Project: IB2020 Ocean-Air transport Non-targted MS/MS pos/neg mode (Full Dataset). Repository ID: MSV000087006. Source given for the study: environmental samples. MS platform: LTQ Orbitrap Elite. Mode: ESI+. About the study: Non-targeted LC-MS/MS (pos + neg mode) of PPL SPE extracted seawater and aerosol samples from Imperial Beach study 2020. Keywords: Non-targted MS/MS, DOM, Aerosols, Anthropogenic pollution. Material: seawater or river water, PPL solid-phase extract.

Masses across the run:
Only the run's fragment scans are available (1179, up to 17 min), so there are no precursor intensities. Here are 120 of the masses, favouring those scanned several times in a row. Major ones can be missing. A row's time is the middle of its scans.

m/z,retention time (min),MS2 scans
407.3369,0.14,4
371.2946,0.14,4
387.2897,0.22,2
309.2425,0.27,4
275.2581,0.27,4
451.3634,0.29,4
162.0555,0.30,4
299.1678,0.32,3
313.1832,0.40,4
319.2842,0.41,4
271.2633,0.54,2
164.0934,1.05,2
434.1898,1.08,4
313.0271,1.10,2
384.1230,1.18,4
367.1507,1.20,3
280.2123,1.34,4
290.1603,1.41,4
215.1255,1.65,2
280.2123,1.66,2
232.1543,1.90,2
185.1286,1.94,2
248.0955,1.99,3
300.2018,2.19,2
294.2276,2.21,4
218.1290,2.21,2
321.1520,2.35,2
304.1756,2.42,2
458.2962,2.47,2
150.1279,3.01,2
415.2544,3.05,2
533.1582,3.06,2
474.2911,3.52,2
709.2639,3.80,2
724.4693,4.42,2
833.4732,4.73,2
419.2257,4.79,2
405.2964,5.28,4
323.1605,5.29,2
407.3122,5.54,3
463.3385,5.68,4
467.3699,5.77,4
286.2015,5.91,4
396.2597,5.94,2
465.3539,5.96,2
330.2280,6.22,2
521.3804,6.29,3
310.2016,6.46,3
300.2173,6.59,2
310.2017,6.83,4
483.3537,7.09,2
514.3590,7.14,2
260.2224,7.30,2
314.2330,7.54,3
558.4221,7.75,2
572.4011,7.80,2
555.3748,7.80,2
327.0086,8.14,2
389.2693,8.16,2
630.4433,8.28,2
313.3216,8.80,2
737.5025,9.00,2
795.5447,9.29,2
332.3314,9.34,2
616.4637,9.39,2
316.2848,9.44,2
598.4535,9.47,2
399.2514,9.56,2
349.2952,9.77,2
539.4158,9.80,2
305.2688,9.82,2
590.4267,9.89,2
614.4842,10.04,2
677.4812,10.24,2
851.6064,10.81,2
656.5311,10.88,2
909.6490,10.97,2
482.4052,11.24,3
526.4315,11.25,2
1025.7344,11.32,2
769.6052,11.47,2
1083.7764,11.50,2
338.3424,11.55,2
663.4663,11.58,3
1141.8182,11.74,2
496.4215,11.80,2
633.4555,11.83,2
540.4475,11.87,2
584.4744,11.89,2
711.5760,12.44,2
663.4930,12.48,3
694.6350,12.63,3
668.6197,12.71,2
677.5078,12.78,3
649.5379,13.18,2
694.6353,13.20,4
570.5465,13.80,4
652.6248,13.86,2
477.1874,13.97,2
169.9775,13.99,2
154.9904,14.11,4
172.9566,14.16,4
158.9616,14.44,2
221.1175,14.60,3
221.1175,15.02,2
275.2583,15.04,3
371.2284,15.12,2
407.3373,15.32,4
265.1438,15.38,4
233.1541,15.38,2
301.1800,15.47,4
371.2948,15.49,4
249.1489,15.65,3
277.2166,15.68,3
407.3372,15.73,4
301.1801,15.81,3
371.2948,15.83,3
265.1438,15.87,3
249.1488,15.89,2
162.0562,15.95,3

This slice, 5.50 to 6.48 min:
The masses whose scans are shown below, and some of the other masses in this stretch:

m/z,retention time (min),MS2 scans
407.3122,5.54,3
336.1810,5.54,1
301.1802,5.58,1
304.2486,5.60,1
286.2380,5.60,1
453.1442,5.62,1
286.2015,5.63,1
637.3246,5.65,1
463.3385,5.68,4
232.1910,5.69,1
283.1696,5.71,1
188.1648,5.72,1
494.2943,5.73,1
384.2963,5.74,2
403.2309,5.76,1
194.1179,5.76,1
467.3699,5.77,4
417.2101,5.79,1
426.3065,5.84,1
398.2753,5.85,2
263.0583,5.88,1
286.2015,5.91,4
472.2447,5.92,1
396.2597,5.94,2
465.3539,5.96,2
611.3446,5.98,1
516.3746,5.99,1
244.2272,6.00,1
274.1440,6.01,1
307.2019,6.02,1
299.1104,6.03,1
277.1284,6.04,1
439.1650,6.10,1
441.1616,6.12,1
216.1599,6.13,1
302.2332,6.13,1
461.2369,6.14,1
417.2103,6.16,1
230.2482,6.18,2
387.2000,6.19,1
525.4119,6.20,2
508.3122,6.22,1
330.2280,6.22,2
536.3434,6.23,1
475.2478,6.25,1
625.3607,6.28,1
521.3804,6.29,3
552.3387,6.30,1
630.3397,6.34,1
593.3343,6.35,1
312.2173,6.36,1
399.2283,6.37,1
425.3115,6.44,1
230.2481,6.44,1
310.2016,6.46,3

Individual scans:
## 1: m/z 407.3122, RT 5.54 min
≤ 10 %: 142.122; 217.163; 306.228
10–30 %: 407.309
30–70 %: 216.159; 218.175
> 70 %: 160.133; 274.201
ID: Formula candidates: C20H43N2O6+, score 0.80. If C20H43N2O6+: fragments: 274.201 C14H28NO4+, 218.175 C11H24NO3+, 216.159 C11H22NO3+, 160.133 C8H18NO2+, 142.122 C8H16NO+.

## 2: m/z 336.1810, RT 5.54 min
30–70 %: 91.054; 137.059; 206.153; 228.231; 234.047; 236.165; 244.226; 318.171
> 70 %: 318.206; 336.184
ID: Ion formula probably C18H26NO5+.

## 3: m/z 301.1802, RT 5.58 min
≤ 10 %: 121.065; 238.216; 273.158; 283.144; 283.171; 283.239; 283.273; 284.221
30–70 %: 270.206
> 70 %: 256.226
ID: Ion formula C19H25O3+; adduct and structure open. This scan alone may not settle the call.

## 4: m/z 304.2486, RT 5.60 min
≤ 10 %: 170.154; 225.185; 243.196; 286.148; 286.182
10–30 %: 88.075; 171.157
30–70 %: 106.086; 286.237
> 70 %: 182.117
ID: Ion formula probably C16H34NO4+.

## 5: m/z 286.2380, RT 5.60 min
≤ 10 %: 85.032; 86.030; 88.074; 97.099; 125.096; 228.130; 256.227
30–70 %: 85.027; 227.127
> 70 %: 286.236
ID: Ion formula probably C16H32NO3+. This ion alone may not settle the call.

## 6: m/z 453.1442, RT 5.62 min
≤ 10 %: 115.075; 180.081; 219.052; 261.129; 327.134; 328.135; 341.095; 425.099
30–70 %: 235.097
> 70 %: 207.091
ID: Likely formula C22H21ClN6O3 ([M+H]+, ion C22H22ClN6O3+). This scan alone may not settle the call.
Peak formulas, by exact mass: m/z 115.075 C6H11O2+; m/z 180.081 C13H10N+; m/z 207.091 C14H11N2+; m/z 219.052 C8H12ClN2O3+; m/z 235.097 C14H11N4+; m/z 327.134 C19H15N6+

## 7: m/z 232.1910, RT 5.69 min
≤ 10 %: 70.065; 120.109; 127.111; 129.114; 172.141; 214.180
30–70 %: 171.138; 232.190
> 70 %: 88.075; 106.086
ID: Likely N,N-bis(2-hydroxyethyl)octanamide, CCCCCCCC(=O)N(CCO)CCO (C12H25NO3, [M+H]+). Class: Fatty Acyls.
Possible structures for C12H25NO3 [M+H]+ (probability): N,N-bis(2-hydroxyethyl)octanamide, CCCCCCCC(=O)N(CCO)CCO 0.78; something else 0.22
Peak formulas, by exact mass: m/z 88.075 C4H10NO+; m/z 106.086 C4H12NO2+; m/z 171.138 C10H19O2+ (C2H7NO lost); m/z 214.180 C12H24NO2+ (H2O lost); m/z 232.190 precursor

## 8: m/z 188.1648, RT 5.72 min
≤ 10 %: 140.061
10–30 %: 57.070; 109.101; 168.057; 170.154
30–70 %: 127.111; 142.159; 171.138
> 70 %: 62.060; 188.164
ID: [M+H]+ of C10H21NO2; best candidate, uncertain: NAE 8:0, CCCCCCCC(=O)NCCO. Class: Organonitrogen compounds.
Possible structures for C10H21NO2 [M+H]+ (probability): NAE 8:0, CCCCCCCC(=O)NCCO 0.53; 2-aminoethyl octanoate, CCCCCCCC(=O)OCCN (in silico) 0.03; something else 0.44
Peak formulas, by exact mass: m/z 57.070 C4H9+; m/z 62.060 C2H8NO+; m/z 109.101 C8H13+; m/z 127.111 C8H15O+ (C2H7NO lost); m/z 142.159 C9H20N+ (CH2O2 lost); m/z 170.154 C10H20NO+ (H2O lost); m/z 171.138 C10H19O2+ (NH3 lost); m/z 188.164 precursor

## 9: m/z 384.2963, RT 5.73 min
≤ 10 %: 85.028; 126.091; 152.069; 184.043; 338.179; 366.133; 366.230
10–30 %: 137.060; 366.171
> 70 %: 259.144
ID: By mass alone: 137.060 C8H9O2+, 126.091 C7H12NO+, 85.028 C4H5O2+.

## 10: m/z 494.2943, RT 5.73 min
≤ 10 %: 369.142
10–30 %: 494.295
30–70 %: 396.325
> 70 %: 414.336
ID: Ion formula probably C27H44NO5S+.
Peak formulas, by exact mass: m/z 396.325 C27H42NO+ (H2O4S lost); m/z 414.336 C27H44NO2+ (SO3 lost); m/z 494.295 precursor

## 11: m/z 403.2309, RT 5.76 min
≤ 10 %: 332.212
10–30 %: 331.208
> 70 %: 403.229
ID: Likely formula C18H36O8 ([M+Na]+, ion C18H36NaO8+).
Peak formulas, by exact mass: m/z 331.208 C15H32NaO6+ (C3H4O2 lost); m/z 403.229 precursor

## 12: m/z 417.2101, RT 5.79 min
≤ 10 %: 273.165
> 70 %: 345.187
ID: Formula candidates: C24H33O4S+, score 0.67. If right, neutral C24H32O4S, [M+H]+.

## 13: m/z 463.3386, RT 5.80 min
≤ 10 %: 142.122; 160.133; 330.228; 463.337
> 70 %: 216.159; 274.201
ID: By mass alone: 142.122 C8H16NO+. Formula candidates: C23H47N2O7+, score 0.44.

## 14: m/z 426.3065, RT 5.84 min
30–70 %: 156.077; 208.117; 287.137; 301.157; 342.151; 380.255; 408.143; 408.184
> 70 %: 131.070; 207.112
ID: Ion formula probably C20H44NO8+. This scan alone may not settle the call.

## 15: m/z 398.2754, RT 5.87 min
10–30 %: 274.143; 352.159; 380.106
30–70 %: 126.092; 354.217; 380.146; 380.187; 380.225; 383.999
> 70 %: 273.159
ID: Ion formula C18H40NO8+; adduct and structure open. This scan alone may not settle the call.

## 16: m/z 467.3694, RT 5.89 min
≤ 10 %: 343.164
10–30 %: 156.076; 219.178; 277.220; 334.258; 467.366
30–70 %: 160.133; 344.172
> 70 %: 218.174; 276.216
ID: By mass alone: 160.133 C8H18NO2+, 156.076 C6H10N3O2+.

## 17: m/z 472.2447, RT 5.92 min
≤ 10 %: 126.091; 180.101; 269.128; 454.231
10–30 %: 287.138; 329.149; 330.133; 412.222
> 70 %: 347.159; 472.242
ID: Likely formula C25H33N3O6 ([M+H]+, ion C25H34N3O6+). Class: Tetrapyrroles and derivatives.
Peak formulas, by exact mass: m/z 126.091 C7H12NO+; m/z 180.101 C10H14NO2+; m/z 269.128 C16H17N2O2+; m/z 287.138 C16H19N2O3+; m/z 329.149 C18H21N2O4+; m/z 330.133 C18H20NO5+; m/z 347.159 C18H23N2O5+; m/z 412.222 C23H30N3O4+ (C2H4O2 lost); m/z 454.231 C25H32N3O5+ (H2O lost); m/z 472.242 precursor

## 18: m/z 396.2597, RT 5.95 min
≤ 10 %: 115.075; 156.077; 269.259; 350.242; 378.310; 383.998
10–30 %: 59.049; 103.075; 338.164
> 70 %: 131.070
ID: Likely formula C18H34O8 ([M+NH4]+, ion C18H38NO8+). This scan alone may not settle the call.
Peak formulas, by exact mass: m/z 59.049 C3H7O+; m/z 103.075 C5H11O2+; m/z 115.075 C6H11O2+; m/z 131.070 C6H11O3+

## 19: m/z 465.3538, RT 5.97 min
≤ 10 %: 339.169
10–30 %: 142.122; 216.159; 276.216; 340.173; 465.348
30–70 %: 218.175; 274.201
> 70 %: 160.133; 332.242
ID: Formula candidates: C23H49N2O7+, score 0.79. If C23H49N2O7+: fragment formulas: 332.242 C17H34NO5+, 276.216 C14H30NO4+, 274.201 C14H28NO4+, 218.175 C11H24NO3+, 216.159 C11H22NO3+, 160.133 C8H18NO2+, 142.122 C8H16NO+.

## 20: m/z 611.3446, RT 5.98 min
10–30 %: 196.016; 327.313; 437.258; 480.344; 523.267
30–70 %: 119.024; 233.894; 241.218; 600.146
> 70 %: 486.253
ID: Ion formula C33H47N4O7+; adduct and structure open. This scan alone may not settle the call.

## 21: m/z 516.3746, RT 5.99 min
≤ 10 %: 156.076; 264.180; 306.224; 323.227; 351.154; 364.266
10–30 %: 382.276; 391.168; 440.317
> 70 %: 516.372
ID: Ion formula C24H54NO10+; adduct and structure open. This scan alone may not settle the call.

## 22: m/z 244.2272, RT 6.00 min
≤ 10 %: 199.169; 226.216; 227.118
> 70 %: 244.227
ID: Likely formula C14H29NO2 ([M+H]+, ion C14H30NO2+).
Peak formulas, by exact mass: m/z 199.169 C12H23O2+ (C2H7N lost); m/z 226.216 C14H28NO+ (H2O lost); m/z 244.227 precursor

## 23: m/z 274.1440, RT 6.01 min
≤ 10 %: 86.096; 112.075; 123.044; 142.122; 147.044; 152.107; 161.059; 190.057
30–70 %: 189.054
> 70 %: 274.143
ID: [M+H]+ of C16H19NO3; best candidate, uncertain: O=C(C=CC=Cc1ccc(O)c(O)c1)N1CCCCC1.
Possible structures for C16H19NO3 [M+H]+ (probability): O=C(C=CC=Cc1ccc(O)c(O)c1)N1CCCCC1 0.66; something else 0.34
Peak formulas, by exact mass: m/z 86.096 C5H12N+; m/z 112.075 C6H10NO+; m/z 123.044 C7H7O2+; m/z 152.107 C9H14NO+; m/z 161.059 C10H9O2+; m/z 189.054 C11H9O3+ (C5H11N lost); m/z 274.143 precursor

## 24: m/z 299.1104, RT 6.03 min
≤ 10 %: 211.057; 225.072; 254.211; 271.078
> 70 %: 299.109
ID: Ion formula C12H20NaO7+; adduct and structure open. Class: Carboxylic acids and derivatives.
Peak formulas, by exact mass: m/z 211.057 C8H12NaO5+ (C4H8O2 lost); m/z 225.072 C9H14NaO5+ (C3H6O2 lost); m/z 271.078 C10H16NaO7+ (C2H4 lost); m/z 299.109 precursor

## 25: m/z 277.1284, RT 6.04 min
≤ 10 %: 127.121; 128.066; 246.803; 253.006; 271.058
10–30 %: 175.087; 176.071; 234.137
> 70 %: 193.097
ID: Ion formula probably C12H21O7+. This scan alone may not settle the call.

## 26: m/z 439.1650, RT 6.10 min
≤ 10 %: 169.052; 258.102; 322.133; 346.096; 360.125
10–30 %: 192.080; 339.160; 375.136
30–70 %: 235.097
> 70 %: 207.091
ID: Likely formula C22H23ClN6O2 ([M+H]+, ion C22H24ClN6O2+). Class: Azoles.
Possible structures for C22H23ClN6O2 [M+H]+ (probability): CCCC(O)c1nc(Cl)c(CO)n1Cc1ccc(-c2ccccc2-c2nn[nH]n2)cc1 0.16; CC(O)CCc1nc(Cl)c(CO)n1Cc1ccc(-c2ccccc2-c2nn[nH]n2)cc1 0.14; something else 0.70
Peak formulas, by exact mass: m/z 169.052 C8H10ClN2+; m/z 192.080 C14H10N+; m/z 207.091 C14H11N2+; m/z 235.097 C14H11N4+; m/z 258.102 C17H12N3+

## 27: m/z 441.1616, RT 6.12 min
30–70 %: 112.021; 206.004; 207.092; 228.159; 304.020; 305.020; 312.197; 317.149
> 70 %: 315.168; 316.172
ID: Not annotated.

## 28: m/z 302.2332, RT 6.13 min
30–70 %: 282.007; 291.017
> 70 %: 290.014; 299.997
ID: Ion formula probably C16H32NO4+. This scan alone may not settle the call.

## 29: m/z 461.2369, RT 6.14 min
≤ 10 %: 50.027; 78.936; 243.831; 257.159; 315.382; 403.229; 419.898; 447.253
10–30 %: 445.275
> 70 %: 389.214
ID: Likely formula C20H38O10 ([M+Na]+, ion C20H38NaO10+). Class: Carboxylic acids and derivatives. This scan alone may not settle the call.
Possible structures for C20H38O10 [M+Na]+ (probability): CC(COC(C)COC(C)COC(C)COC(C)COC(C)C(=O)O)OCC(=O)O (in silico) 0.10; C=CCOCCOCCOCCOCCOCCOCCOCCOCCC(=O)O 0.06; something else 0.84
Peak formulas, by exact mass: m/z 389.214 C17H34NaO8+ (C3H4O2 lost); m/z 403.229 C18H36NaO8+ (C2H2O2 lost)

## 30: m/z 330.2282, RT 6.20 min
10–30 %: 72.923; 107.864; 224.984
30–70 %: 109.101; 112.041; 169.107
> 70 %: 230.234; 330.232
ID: Ion formula C17H32NO5+; adduct and structure open. This scan alone may not settle the call.

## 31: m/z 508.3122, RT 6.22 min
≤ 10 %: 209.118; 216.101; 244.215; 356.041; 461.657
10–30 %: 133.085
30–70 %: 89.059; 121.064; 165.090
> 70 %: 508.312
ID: Likely OCCOCCOCCOCCOCCOCCOCCOCCOCCOc1ccccc1 (C24H42O10, [M+NH4]+). Class: Phenol ethers.
Possible structures for C24H42O10 [M+NH4]+ (probability): OCCOCCOCCOCCOCCOCCOCCOCCOCCOc1ccccc1 0.73; something else 0.27
Peak formulas, by exact mass: m/z 89.059 C4H9O2+; m/z 121.064 C8H9O+; m/z 133.085 C6H13O3+; m/z 165.090 C10H13O2+; m/z 216.101 C13H14NO2+; m/z 508.312 precursor

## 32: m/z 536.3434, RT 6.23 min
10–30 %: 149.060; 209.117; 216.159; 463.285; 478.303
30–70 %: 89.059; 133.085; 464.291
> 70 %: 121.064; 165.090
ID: Ion formula probably C26H50NO10+.
Peak formulas, by exact mass: m/z 89.059 C4H9O2+; m/z 121.064 C8H9O+; m/z 133.085 C6H13O3+; m/z 165.090 C10H13O2+; m/z 209.117 C12H17O3+; m/z 216.159 C11H22NO3+

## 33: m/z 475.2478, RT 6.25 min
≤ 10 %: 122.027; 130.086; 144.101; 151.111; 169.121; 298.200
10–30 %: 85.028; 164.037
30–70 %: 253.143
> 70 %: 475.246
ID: Formula candidates: C22H39N2O7S+, score 0.56. If C22H39N2O7S+: assigned product ions: 298.200 C16H28NO4+, 253.143 C14H21O4+, 169.121 C10H17O2+, 164.037 C5H10NO3S+, 151.111 C10H15O+, 144.101 C7H14NO2+, 130.086 C6H12NO2+, 122.027 C3H8NO2S+, 85.028 C4H5O2+.

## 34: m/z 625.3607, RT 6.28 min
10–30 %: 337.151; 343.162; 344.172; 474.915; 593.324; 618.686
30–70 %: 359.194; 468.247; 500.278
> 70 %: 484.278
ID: Ion formula probably C34H49N4O7+.
Peak formulas, by exact mass: m/z 337.151 C17H23NO6+•; m/z 343.162 C16H25NO7+•; m/z 344.172 C19H24N2O4+•; m/z 359.194 C17H29NO7+•; m/z 468.247 C26H34N3O5+; m/z 484.278 C27H38N3O5+; m/z 500.278 C32H38NO4+

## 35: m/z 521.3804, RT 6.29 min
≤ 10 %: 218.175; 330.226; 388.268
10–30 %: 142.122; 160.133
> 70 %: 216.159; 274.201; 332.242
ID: Formula candidates: C26H53N2O8+, score 0.70. If C26H53N2O8+: assigned ions: 388.268 C20H38NO6+, 332.242 C17H34NO5+, 274.201 C14H28NO4+, 216.159 C11H22NO3+, 160.133 C8H18NO2+, 142.122 C8H16NO+.

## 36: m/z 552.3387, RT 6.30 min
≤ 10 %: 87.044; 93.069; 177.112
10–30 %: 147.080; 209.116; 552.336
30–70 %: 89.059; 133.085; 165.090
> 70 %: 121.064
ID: Likely OCCOCCOCCOCCOCCOCCOCCOCCOCCOCCOc1ccccc1 (C26H46O11, [M+NH4]+). Class: Phenol ethers.
Possible structures for C26H46O11 [M+NH4]+ (probability): OCCOCCOCCOCCOCCOCCOCCOCCOCCOCCOc1ccccc1 0.74; something else 0.26
Peak formulas, by exact mass: m/z 87.044 C4H7O2+; m/z 89.059 C4H9O2+; m/z 93.069 C7H9+; m/z 121.064 C8H9O+; m/z 133.085 C6H13O3+; m/z 147.080 C10H11O+; m/z 165.090 C10H13O2+; m/z 177.112 C8H17O4+; m/z 209.116 C12H17O3+; m/z 552.336 precursor

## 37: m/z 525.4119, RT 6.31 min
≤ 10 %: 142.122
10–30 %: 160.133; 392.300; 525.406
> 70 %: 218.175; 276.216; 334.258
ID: Tentatively CC(O)COC(C)CN(CCN(CC(C)OCC(C)O)CC(C)OCC(C)O)CC(C)OCC(C)O or a related isomer (C26H56N2O8, [M+H]+). Class: Organooxygen compounds.
Possible structures for C26H56N2O8 [M+H]+ (probability): CC(O)COC(C)CN(CCN(CC(C)OCC(C)O)CC(C)OCC(C)O)CC(C)OCC(C)O 0.29; CC(CO)OCC(C)N(CCN(CC(C)OC(C)CO)C(C)COC(C)CO)CC(C)OC(C)CO 0.04; something else 0.67
Peak formulas, by exact mass: m/z 142.122 C8H16NO+; m/z 160.133 C8H18NO2+; m/z 218.175 C11H24NO3+; m/z 276.216 C14H30NO4+; m/z 334.258 C17H36NO5+; m/z 392.300 C20H42NO6+; m/z 525.406 precursor

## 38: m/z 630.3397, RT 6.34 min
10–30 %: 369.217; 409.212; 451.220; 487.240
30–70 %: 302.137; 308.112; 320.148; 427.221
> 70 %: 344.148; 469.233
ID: No annotation.

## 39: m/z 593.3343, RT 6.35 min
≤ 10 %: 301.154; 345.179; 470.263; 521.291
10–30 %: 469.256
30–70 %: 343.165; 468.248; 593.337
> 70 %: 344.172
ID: Formula candidates: C33H45N4O6+, score 0.10.

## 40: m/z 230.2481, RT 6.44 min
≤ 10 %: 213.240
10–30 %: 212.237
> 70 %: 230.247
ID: Likely formula C14H31NO ([M+H]+, ion C14H32NO+).
Peak formulas, by exact mass: m/z 212.237 C14H30N+ (H2O lost); m/z 230.247 precursor

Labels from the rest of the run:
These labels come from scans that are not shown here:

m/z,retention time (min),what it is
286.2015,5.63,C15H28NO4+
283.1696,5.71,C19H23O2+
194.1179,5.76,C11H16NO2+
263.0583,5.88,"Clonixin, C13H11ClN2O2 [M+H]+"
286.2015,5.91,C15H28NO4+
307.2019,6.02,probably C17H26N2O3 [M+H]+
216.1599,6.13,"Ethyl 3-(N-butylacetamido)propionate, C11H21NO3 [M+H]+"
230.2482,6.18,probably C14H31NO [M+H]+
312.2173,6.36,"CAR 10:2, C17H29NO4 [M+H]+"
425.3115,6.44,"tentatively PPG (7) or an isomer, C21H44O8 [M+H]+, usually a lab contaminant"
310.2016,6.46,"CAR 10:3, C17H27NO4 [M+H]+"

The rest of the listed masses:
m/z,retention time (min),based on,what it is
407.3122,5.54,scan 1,unlabelled
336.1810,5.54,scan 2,tentatively C18H26NO5+
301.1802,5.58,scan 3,probably C19H25O3+
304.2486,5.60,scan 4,tentatively C16H34NO4+
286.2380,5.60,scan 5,tentatively C16H32NO3+
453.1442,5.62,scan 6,probably C22H21ClN6O3 [M+H]+
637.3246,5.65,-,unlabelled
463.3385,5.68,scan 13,unlabelled
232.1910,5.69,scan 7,"likely N,N-bis(2-hydroxyethyl)octanamide, C12H25NO3 [M+H]+, usually a lab contaminant"
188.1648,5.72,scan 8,"tentatively NAE 8:0, C10H21NO2 [M+H]+"
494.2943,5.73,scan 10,tentatively C27H44NO5S+
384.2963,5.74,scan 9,unlabelled
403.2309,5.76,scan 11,probably C18H36O8 [M+Na]+
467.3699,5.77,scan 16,unlabelled
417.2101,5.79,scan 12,unlabelled
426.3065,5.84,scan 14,tentatively C20H44NO8+
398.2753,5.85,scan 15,probably C18H40NO8+
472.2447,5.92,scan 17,probably C25H33N3O6 [M+H]+
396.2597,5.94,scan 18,probably C18H34O8 [M+NH4]+
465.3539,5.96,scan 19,unlabelled
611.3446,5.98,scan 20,probably C33H47N4O7+
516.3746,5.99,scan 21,probably C24H54NO10+
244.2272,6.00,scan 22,probably C14H29NO2 [M+H]+
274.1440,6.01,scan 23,"tentatively O=C(C=CC=Cc1ccc(O)c(O)c1)N1CCCCC1, C16H19NO3 [M+H]+"
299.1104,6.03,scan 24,C12H20NaO7+
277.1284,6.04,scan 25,tentatively C12H21O7+
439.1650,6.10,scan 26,probably C22H23ClN6O2 [M+H]+
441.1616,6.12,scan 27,unlabelled
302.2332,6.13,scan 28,tentatively C16H32NO4+
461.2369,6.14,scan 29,probably C20H38O10 [M+Na]+
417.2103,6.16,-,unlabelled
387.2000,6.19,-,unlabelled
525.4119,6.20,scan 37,"tentatively CC(O)COC(C)CN(CCN(CC(C)OCC(C)O)CC(C)OCC(C)O)CC(C)OCC(C)O or an isomer, C26H56N2O8 [M+H]+"
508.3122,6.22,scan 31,"likely OCCOCCOCCOCCOCCOCCOCCOCCOCCOc1ccccc1, C24H42O10 [M+NH4]+, usually a lab contaminant"
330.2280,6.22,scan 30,probably C17H32NO5+
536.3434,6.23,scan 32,tentatively C26H50NO10+
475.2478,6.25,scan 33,unlabelled
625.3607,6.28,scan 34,tentatively C34H49N4O7+
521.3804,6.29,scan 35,unlabelled
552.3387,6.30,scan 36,"likely OCCOCCOCCOCCOCCOCCOCCOCCOCCOCCOc1ccccc1, C26H46O11 [M+NH4]+, usually a lab contaminant"
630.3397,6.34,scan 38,unlabelled
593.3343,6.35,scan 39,unlabelled
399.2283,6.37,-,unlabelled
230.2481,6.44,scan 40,probably C14H31NO [M+H]+